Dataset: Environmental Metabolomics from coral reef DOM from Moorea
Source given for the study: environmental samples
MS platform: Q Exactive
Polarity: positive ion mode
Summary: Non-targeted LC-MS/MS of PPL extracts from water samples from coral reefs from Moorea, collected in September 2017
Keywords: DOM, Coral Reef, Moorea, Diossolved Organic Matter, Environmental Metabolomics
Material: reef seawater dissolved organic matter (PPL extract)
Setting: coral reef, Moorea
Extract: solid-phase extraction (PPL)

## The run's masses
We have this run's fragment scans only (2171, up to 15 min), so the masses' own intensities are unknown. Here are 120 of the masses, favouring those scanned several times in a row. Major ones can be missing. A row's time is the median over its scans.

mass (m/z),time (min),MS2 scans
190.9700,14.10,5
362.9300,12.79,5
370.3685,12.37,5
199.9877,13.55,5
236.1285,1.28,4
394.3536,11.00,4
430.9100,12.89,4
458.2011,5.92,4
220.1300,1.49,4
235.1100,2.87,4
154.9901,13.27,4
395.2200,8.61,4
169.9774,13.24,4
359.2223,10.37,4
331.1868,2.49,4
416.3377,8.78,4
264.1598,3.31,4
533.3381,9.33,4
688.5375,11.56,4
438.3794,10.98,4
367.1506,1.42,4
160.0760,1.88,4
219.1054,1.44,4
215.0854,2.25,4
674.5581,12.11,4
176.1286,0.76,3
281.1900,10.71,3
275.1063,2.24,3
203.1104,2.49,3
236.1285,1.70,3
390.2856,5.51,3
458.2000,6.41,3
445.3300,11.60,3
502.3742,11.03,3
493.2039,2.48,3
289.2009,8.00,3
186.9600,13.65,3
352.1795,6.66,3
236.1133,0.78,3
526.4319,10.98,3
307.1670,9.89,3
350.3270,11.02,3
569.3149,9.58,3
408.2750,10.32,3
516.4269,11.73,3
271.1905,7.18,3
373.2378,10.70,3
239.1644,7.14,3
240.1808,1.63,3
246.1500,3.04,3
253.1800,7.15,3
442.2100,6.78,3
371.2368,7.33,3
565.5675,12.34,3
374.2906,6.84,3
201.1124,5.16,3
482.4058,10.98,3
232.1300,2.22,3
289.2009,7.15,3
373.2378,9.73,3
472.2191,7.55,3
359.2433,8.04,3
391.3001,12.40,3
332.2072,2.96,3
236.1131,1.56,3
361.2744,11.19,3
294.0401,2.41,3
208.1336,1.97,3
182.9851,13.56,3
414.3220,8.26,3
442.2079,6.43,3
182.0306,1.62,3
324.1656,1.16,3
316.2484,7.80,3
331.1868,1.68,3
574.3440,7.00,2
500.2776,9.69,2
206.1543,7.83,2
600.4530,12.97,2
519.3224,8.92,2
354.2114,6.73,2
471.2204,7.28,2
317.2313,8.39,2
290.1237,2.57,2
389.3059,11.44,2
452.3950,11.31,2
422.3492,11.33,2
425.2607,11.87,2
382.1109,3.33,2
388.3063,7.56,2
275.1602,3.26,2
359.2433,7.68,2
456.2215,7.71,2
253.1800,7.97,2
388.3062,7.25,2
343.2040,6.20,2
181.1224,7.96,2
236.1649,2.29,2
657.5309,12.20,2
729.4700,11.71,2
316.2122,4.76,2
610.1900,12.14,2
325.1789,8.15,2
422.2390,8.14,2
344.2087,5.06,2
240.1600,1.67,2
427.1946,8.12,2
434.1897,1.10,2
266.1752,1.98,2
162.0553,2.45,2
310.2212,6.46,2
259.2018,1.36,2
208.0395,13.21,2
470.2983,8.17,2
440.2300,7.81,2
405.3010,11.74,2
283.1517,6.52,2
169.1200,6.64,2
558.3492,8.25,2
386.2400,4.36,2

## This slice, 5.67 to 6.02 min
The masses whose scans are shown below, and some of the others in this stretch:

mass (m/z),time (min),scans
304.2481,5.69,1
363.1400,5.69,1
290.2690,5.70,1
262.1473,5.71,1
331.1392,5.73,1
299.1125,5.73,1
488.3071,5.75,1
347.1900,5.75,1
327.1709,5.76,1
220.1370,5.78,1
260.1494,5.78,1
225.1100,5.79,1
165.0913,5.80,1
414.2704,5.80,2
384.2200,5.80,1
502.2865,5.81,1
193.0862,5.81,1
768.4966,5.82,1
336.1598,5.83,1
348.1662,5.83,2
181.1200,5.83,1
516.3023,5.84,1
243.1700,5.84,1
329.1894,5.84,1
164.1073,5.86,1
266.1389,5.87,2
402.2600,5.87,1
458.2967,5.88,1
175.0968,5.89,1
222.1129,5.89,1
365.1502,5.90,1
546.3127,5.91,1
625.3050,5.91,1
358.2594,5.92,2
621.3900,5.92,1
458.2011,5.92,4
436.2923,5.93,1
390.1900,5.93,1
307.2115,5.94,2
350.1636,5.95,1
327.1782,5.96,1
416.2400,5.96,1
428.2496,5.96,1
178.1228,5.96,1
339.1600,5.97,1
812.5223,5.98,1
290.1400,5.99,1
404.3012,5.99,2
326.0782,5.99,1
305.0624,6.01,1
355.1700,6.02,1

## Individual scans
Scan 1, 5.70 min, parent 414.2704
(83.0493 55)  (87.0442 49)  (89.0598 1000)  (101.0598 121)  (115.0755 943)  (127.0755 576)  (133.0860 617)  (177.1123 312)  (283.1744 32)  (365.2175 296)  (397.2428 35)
Likely formula C18H36O9 ([M+NH4]+, ion C18H40NO9+).
Peak formulas, by exact mass: m/z 83.0493 C5H7O+ | m/z 87.0442 C4H7O2+ | m/z 89.0598 C4H9O2+ | m/z 101.0598 C5H9O2+ | m/z 115.0755 C6H11O2+ | m/z 127.0755 C7H11O2+ | m/z 133.0860 C6H13O3+ | m/z 177.1123 C8H17O4+ | m/z 365.2175 C17H33O8+

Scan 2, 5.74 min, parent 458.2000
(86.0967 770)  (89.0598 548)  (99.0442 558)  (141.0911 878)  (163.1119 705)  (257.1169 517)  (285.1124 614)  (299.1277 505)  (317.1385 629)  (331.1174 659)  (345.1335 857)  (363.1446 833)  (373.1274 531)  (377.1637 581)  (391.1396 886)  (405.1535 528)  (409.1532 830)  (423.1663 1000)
The ion is C21H32NO10+.
Peak formulas, by exact mass: m/z 89.0598 C4H9O2+ | m/z 99.0442 C5H7O2+ | m/z 141.0911 C8H13O2+ | m/z 163.1119 C11H15O+ | m/z 299.1277 C18H19O4+ | m/z 317.1385 C18H21O5+ | m/z 331.1174 C18H19O6+ | m/z 345.1335 C19H21O6+ | m/z 363.1446 C19H23O7+ | m/z 373.1274 C20H21O7+ | m/z 391.1396 C20H23O8+ | m/z 405.1535 C21H25O8+ loss of 2 H2O + NH3 | m/z 423.1663 C21H27O9+ loss of H2O + NH3

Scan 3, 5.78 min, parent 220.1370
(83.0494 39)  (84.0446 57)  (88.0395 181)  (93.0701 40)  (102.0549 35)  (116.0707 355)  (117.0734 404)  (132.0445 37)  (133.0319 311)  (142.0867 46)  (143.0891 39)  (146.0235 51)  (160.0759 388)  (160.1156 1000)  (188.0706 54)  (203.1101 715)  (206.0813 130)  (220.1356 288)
The ion is C10H22NO2S+.
Peak formulas, by exact mass: m/z 84.0446 C4H6NO+ | m/z 88.0395 C3H6NO2+ loss of C7H16S | m/z 116.0707 C5H10NO2+ loss of C5H12S | m/z 117.0734 C6H13S+ loss of C4H9NO2 | m/z 133.0319 C5H9O2S+ loss of C5H13N | m/z 142.0867 C7H12NO2+ | m/z 160.1156 C8H18NS+ loss of C2H4O2 | m/z 203.1101 C10H19O2S+ loss of NH3 | m/z 220.1356 C10H22NO2S+ (precursor)

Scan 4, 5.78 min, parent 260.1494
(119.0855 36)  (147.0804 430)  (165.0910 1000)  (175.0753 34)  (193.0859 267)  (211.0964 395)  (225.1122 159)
The ion is C12H22NO5+.
Peak formulas, by exact mass: m/z 147.0804 C10H11O+ | m/z 165.0910 C10H13O2+ | m/z 193.0859 C11H13O3+ | m/z 211.0964 C11H15O4+ | m/z 225.1122 C12H17O4+ loss of H2O + NH3

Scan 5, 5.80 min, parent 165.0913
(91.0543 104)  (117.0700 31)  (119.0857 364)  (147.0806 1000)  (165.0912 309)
The ion is C10H13O2+.
Peak formulas, by exact mass: m/z 91.0543 C7H7+ loss of C3H6O2 | m/z 119.0857 C9H11+ loss of CH2O2 | m/z 147.0806 C10H11O+ loss of H2O | m/z 165.0912 C10H13O2+ (precursor)

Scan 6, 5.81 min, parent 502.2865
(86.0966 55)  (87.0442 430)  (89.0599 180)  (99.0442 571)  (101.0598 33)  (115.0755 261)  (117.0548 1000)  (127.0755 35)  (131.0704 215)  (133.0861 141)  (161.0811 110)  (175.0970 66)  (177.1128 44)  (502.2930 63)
Likely formula C21H40O12 ([M+NH4]+, ion C21H44NO12+).
Peak formulas, by exact mass: m/z 87.0442 C4H7O2+ | m/z 89.0599 C4H9O2+ | m/z 99.0442 C5H7O2+ | m/z 115.0755 C6H11O2+ | m/z 117.0548 C5H9O3+ | m/z 131.0704 C6H11O3+ | m/z 133.0861 C6H13O3+ | m/z 161.0811 C7H13O4+ | m/z 175.0970 C8H15O4+ | m/z 177.1128 C8H17O4+
Structure candidates for C21H40O12 [M+NH4]+, most likely first: COC(=O)CCOCCOCCOCCOCCOCCOCCOCCOCCC(=O)O, p=28% | COC(=O)CCOCCOCCOCCOCCOCCOCCOCCOCC(=O)OC, p=14% | CC(=O)OCCOCCOCCOCCOCCOCCOCCOCCOCCC(=O)O, p=6% | not listed, p=52%

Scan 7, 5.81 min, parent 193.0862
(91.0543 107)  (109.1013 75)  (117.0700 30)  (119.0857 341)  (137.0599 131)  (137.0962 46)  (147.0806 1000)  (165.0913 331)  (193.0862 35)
The ion is C11H13O3+.
Peak formulas, by exact mass: m/z 91.0543 C7H7+ loss of C4H6O3 | m/z 109.1013 C8H13+ loss of C3O3 | m/z 119.0857 C9H11+ loss of C2H2O3 | m/z 137.0599 C8H9O2+ loss of C3H4O | m/z 137.0962 C9H13O+ loss of C2O2 | m/z 147.0806 C10H11O+ loss of CH2O2 | m/z 165.0913 C10H13O2+ loss of CO | m/z 193.0862 C11H13O3+ (precursor)

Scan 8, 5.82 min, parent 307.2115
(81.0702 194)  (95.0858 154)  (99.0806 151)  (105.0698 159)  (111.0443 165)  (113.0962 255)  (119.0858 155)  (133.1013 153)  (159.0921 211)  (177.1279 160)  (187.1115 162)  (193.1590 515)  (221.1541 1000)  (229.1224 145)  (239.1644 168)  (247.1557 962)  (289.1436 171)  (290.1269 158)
The ion is C15H31O6+. This ion alone may not settle the call.
Peak formulas, by exact mass: m/z 81.0702 C6H9+ | m/z 95.0858 C7H11+ | m/z 99.0806 C6H11O+ | m/z 105.0698 C8H9+ | m/z 111.0443 C6H7O2+ | m/z 113.0962 C7H13O+ loss of C8H18O5 | m/z 119.0858 C9H11+ | m/z 133.1013 C10H13+ | m/z 177.1279 C12H17O+ | m/z 193.1590 C13H21O+ | m/z 221.1541 C14H21O2+ | m/z 239.1644 C14H23O3+

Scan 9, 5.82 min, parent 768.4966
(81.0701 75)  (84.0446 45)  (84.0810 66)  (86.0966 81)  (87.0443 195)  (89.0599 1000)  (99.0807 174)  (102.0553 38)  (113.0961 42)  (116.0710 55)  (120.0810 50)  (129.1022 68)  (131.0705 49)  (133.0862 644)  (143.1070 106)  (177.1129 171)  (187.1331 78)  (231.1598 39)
Likely formula C34H70O17 ([M+NH4]+, ion C34H74NO17+).
Peak formulas, by exact mass: m/z 81.0701 C6H9+ | m/z 87.0443 C4H7O2+ | m/z 89.0599 C4H9O2+ | m/z 99.0807 C6H11O+ | m/z 113.0961 C7H13O+ | m/z 131.0705 C6H11O3+ | m/z 133.0862 C6H13O3+ | m/z 143.1070 C8H15O2+ | m/z 177.1129 C8H17O4+ | m/z 187.1331 C10H19O3+
Structure candidates for C34H70O17 [M+NH4]+, most likely first: CCC(CO)(COCCOCCOCCOCCOCCOCCOCCO)COCCOCCOCCOCCOCCOCCOCCO (in silico), p=7% | CCC(COCCOCCOCCOCCO)(COCCOCCOCCOCCOCCO)COCCOCCOCCOCCOCCO (in silico), p=4% | not listed, p=89%

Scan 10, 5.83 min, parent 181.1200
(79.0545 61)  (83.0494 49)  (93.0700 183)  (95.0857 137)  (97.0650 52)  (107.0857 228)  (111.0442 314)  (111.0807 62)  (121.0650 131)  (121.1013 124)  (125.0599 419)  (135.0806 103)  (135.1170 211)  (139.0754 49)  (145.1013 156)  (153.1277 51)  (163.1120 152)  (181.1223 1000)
The ion is C11H17O2+.
Peak formulas, by exact mass: m/z 79.0545 C6H7+ loss of C5H10O2 | m/z 83.0494 C5H7O+ loss of C6H10O | m/z 93.0700 C7H9+ loss of C4H8O2 | m/z 95.0857 C7H11+ loss of C4H6O2 | m/z 97.0650 C6H9O+ loss of C5H8O | m/z 107.0857 C8H11+ loss of C3H6O2 | m/z 111.0442 C6H7O2+ loss of C5H10 | m/z 111.0807 C7H11O+ loss of C4H6O | m/z 121.0650 C8H9O+ loss of C3H8O | m/z 121.1013 C9H13+ loss of C2H4O2 | m/z 125.0599 C7H9O2+ loss of C4H8 | m/z 135.0806 C9H11O+ loss of C2H6O | m/z 135.1170 C10H15+ loss of CH2O2 | m/z 139.0754 C8H11O2+ loss of C3H6 | m/z 145.1013 C11H13+ loss of 2 H2O | m/z 153.1277 C10H17O+ loss of CO | m/z 163.1120 C11H15O+ loss of H2O | m/z 181.1223 C11H17O2+ (precursor)

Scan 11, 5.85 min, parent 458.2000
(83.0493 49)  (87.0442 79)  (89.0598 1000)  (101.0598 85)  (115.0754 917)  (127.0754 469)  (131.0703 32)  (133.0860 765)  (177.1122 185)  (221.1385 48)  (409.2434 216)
Small ions: 133.0860 C6H13O3+, 127.0754 C7H11O2+, 115.0754 C6H11O2+, 101.0598 C5H9O2+, 89.0598 C4H9O2+, 87.0442 C4H7O2+. Candidate ion formulas, none certain: C25H32NO5S+ 0.48; C19H33NNaO10+ 0.14. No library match.

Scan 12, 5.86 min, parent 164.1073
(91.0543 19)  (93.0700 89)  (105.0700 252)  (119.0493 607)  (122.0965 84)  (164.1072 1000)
Likely formula C10H13NO ([M+H]+, ion C10H14NO+).
Peak formulas, by exact mass: m/z 93.0700 C7H9+ loss of C3H5NO | m/z 105.0700 C8H9+ loss of C2H5NO | m/z 119.0493 C8H7O+ loss of C2H7N | m/z 122.0965 C8H12N+ loss of C2H2O | m/z 164.1072 C10H14NO+ (precursor)

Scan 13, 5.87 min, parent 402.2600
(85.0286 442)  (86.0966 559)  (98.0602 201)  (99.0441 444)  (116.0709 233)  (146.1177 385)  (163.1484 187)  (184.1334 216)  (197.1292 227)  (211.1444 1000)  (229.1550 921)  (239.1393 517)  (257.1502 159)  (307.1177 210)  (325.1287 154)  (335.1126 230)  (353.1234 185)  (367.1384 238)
Likely formula C19H35N3O6 ([M+H]+, ion C19H36N3O6+).
Peak formulas, by exact mass: m/z 85.0286 C4H5O2+ | m/z 86.0966 C5H12N+ | m/z 98.0602 C5H8NO+ | m/z 99.0441 C5H7O2+ | m/z 116.0709 C5H10NO2+ | m/z 146.1177 C7H16NO2+ | m/z 163.1484 C12H19+ | m/z 184.1334 C10H18NO2+ | m/z 197.1292 C10H17N2O2+ | m/z 211.1444 C11H19N2O2+ loss of C8H17NO4 | m/z 229.1550 C11H21N2O3+ loss of C8H15NO3 | m/z 239.1393 C12H19N2O3+ loss of C7H17NO3 | m/z 257.1502 C12H21N2O4+ loss of C7H15NO2

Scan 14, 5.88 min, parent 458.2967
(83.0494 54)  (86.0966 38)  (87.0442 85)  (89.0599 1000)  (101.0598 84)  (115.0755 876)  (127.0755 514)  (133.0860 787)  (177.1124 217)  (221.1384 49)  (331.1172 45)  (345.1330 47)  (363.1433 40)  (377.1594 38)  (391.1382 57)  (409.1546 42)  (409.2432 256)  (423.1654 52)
Likely formula C20H40O10 ([M+NH4]+, ion C20H44NO10+).
Peak formulas, by exact mass: m/z 83.0494 C5H7O+ | m/z 87.0442 C4H7O2+ | m/z 89.0599 C4H9O2+ | m/z 101.0598 C5H9O2+ | m/z 115.0755 C6H11O2+ | m/z 127.0755 C7H11O2+ | m/z 133.0860 C6H13O3+ | m/z 177.1124 C8H17O4+ | m/z 221.1384 C10H21O5+ | m/z 409.2432 C19H37O9+

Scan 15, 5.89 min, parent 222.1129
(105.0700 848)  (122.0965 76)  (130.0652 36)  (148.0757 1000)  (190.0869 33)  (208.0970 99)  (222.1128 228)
Likely formula C12H15NO3 ([M+H]+, ion C12H16NO3+).
Peak formulas, by exact mass: m/z 105.0700 C8H9+ loss of C4H7NO3 | m/z 122.0965 C8H12N+ loss of C4H4O3 | m/z 148.0757 C9H10NO+ loss of C3H6O2 | m/z 208.0970 C11H14NO3+ loss of CH2 | m/z 222.1128 C12H16NO3+ (precursor)
Structure candidates for C12H15NO3 [M+H]+, most likely first: methyl 3-oxo-3-(2-phenylethylamino)propanoate, COC(=O)CC(=O)NCCc1ccccc1, p=18% | O=C(O)CCC(=O)NCCc1ccccc1, p=4% | not listed, p=78%

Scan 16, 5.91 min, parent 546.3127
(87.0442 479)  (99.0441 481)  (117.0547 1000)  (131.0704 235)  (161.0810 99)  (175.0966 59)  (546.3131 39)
Likely formula C23H44O13 ([M+NH4]+, ion C23H48NO13+). Class: Carboxylic acids and derivatives.
Peak formulas, by exact mass: m/z 87.0442 C4H7O2+ | m/z 99.0441 C5H7O2+ | m/z 117.0547 C5H9O3+ | m/z 131.0704 C6H11O3+ | m/z 161.0810 C7H13O4+ | m/z 175.0966 C8H15O4+ | m/z 546.3131 C23H48NO13+ (precursor)
Structure candidates for C23H44O13 [M+NH4]+, most likely first: COC(=O)CCOCCOCCOCCOCCOCCOCCOCCOCCOCCC(=O)O, p=18% | COC(=O)CCOCCOCCOCCOCCOCCOCCOCCOCCOCC(=O)OC, p=6% | not listed, p=76%

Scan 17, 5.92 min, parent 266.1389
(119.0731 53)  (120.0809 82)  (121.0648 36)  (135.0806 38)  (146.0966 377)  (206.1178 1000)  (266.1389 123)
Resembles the [M+H]+ spectrum of a known compound (CC(Cc1ccccc1)NC(CC(=O)O)C(=O)O, m/z 252.1230); the precursor differs by +CH2. That gives C14H19NO4 ([M+H]+). Probably one more CH2 (methylated form or homolog); the site is not known. The scaffold is a hypothesis.
Peak formulas, by exact mass: m/z 120.0809 C8H10N+ loss of C6H10O4 | m/z 121.0648 C8H9O+ loss of C6H11NO3 | m/z 135.0806 C9H11O+ loss of C5H9NO3 | m/z 146.0966 C10H12N+ loss of C4H8O4 | m/z 206.1178 C12H16NO2+ loss of C2H4O2 | m/z 266.1389 C14H20NO4+ (precursor)

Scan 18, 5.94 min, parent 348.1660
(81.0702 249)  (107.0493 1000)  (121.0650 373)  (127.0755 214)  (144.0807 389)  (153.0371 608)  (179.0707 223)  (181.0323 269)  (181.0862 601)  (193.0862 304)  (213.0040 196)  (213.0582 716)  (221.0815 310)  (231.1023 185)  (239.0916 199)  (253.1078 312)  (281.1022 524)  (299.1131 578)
Ion formula probably C15H26NO8+. This scan alone may not settle the call.
Peak formulas, by exact mass: m/z 81.0702 C6H9+ | m/z 107.0493 C7H7O+ | m/z 121.0650 C8H9O+ | m/z 127.0755 C7H11O2+ | m/z 179.0707 C10H11O3+ | m/z 181.0862 C10H13O3+ loss of C5H13NO5 | m/z 221.0815 C12H13O4+ | m/z 231.1023 C14H15O3+ | m/z 239.0916 C12H15O5+ | m/z 253.1078 C13H17O5+ | m/z 281.1022 C14H17O6+ | m/z 299.1131 C14H19O7+

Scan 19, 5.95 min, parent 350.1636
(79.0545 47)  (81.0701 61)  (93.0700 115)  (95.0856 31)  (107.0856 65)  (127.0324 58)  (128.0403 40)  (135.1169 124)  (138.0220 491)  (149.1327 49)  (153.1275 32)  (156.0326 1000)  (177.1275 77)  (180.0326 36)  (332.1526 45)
Ion formula probably C15H28NO6S+. This scan alone may not settle the call.
Peak formulas, by exact mass: m/z 79.0545 C6H7+ | m/z 81.0701 C6H9+ | m/z 93.0700 C7H9+ | m/z 107.0856 C8H11+ | m/z 135.1169 C10H15+ | m/z 138.0220 C3H8NO3S+ | m/z 149.1327 C11H17+ | m/z 156.0326 C3H10NO4S+ loss of C12H18O2 | m/z 177.1275 C12H17O+ | m/z 332.1526 C15H26NO5S+ loss of H2O

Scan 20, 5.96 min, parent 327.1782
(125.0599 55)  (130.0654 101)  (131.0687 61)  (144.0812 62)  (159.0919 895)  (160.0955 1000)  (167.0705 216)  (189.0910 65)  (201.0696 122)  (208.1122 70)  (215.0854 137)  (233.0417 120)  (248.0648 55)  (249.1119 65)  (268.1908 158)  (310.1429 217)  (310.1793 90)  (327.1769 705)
Ion formula probably C15H28NaO6+. This ion alone may not settle the call. Some main peaks are unassigned, so the spectrum may be mixed.

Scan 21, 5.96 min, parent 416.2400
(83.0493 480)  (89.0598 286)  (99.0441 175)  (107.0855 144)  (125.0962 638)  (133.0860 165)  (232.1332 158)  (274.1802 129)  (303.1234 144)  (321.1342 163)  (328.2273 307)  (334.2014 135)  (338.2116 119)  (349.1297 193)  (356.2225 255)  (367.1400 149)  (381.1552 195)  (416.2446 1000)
Small ions: 133.0860 C6H13O3+, 125.0962 C8H13O+, 107.0855 C8H11+, 99.0441 C5H7O2+, 89.0598 C4H9O2+, 83.0493 C5H7O+. No formula scored well. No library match.

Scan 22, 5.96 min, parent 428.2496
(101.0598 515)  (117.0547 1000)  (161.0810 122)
Likely formula C18H34O10 ([M+NH4]+, ion C18H38NO10+).
Peak formulas, by exact mass: m/z 101.0598 C5H9O2+ | m/z 117.0547 C5H9O3+ | m/z 161.0810 C7H13O4+
Structure candidates for C18H34O10 [M+NH4]+, most likely first: COC(=O)COCCOCCOCCOCCOCCOCCOCC(C)=O (in silico), p=7% | CCOC(=O)CCOCCOCCOCCOCCOCCOCC(=O)OC, p=6% | not listed, p=87%

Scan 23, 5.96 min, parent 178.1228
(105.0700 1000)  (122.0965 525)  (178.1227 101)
Tentatively N-Phenethylpropionamide, CCC(=O)NCCc1ccccc1 (C11H15NO, [M+H]+).
Peak formulas, by exact mass: m/z 105.0700 C8H9+ loss of C3H7NO | m/z 122.0965 C8H12N+ loss of C3H4O | m/z 178.1227 C11H16NO+ (precursor)
Structure candidates for C11H15NO [M+H]+, most likely first: N-Phenethylpropionamide, CCC(=O)NCCc1ccccc1, p=56% | not listed, p=44%

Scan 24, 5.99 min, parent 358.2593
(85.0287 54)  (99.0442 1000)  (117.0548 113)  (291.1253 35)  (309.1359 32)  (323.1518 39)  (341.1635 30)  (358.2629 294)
The ion is C19H36NO5+.
Peak formulas, by exact mass: m/z 85.0287 C4H5O2+ | m/z 99.0442 C5H7O2+ | m/z 117.0548 C5H9O3+ | m/z 358.2629 C19H36NO5+ (precursor)

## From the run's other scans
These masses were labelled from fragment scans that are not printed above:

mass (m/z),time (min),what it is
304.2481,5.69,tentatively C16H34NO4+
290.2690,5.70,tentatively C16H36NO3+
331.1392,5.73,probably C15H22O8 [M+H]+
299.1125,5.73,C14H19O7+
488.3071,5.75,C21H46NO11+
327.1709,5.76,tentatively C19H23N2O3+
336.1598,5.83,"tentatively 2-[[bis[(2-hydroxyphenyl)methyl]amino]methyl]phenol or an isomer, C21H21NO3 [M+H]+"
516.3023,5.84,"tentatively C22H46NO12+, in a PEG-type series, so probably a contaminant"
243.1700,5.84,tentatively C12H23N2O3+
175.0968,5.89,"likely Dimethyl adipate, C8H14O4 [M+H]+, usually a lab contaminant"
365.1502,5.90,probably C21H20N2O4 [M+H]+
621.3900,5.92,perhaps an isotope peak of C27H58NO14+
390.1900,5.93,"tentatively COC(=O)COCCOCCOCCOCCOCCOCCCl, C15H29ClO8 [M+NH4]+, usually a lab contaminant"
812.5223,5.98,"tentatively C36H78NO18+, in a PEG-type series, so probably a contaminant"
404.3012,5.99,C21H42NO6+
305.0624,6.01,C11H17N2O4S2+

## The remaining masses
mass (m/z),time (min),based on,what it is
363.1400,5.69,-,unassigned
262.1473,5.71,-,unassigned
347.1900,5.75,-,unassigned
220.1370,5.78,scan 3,C10H22NO2S+
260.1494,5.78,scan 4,C12H22NO5+
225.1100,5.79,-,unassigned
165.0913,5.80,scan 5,C10H13O2+
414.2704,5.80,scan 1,"probably C18H36O9 [M+NH4]+, in a PEG-type series, so probably a contaminant"
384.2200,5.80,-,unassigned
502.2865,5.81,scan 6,"probably C21H40O12 [M+NH4]+, in a PEG-type series, so probably a contaminant"
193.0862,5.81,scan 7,C11H13O3+
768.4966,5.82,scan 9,"probably C34H70O17 [M+NH4]+, in a PEG-type series, so probably a contaminant"
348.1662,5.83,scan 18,tentatively C15H26NO8+
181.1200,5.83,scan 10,C11H17O2+
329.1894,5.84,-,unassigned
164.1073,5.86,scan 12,probably C10H13NO [M+H]+
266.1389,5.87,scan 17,probably C14H19NO4 [M+H]+
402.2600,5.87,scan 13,probably C19H35N3O6 [M+H]+
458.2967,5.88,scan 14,"probably C20H40O10 [M+NH4]+, in a PEG-type series, so probably a contaminant"
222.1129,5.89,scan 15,probably C12H15NO3 [M+H]+
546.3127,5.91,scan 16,"probably C23H44O13 [M+NH4]+, in a PEG-type series, so probably a contaminant"
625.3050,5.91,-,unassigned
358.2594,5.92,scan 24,C19H36NO5+
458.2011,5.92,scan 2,C21H32NO10+
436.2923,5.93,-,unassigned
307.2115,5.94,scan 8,probably C15H31O6+
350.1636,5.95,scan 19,tentatively C15H28NO6S+
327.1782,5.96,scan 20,tentatively C15H28NaO6+ (the spectrum may be mixed)
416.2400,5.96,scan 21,unassigned
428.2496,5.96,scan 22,"probably C18H34O10 [M+NH4]+, in a PEG-type series, so probably a contaminant"
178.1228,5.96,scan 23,"tentatively N-Phenethylpropionamide, C11H15NO [M+H]+"
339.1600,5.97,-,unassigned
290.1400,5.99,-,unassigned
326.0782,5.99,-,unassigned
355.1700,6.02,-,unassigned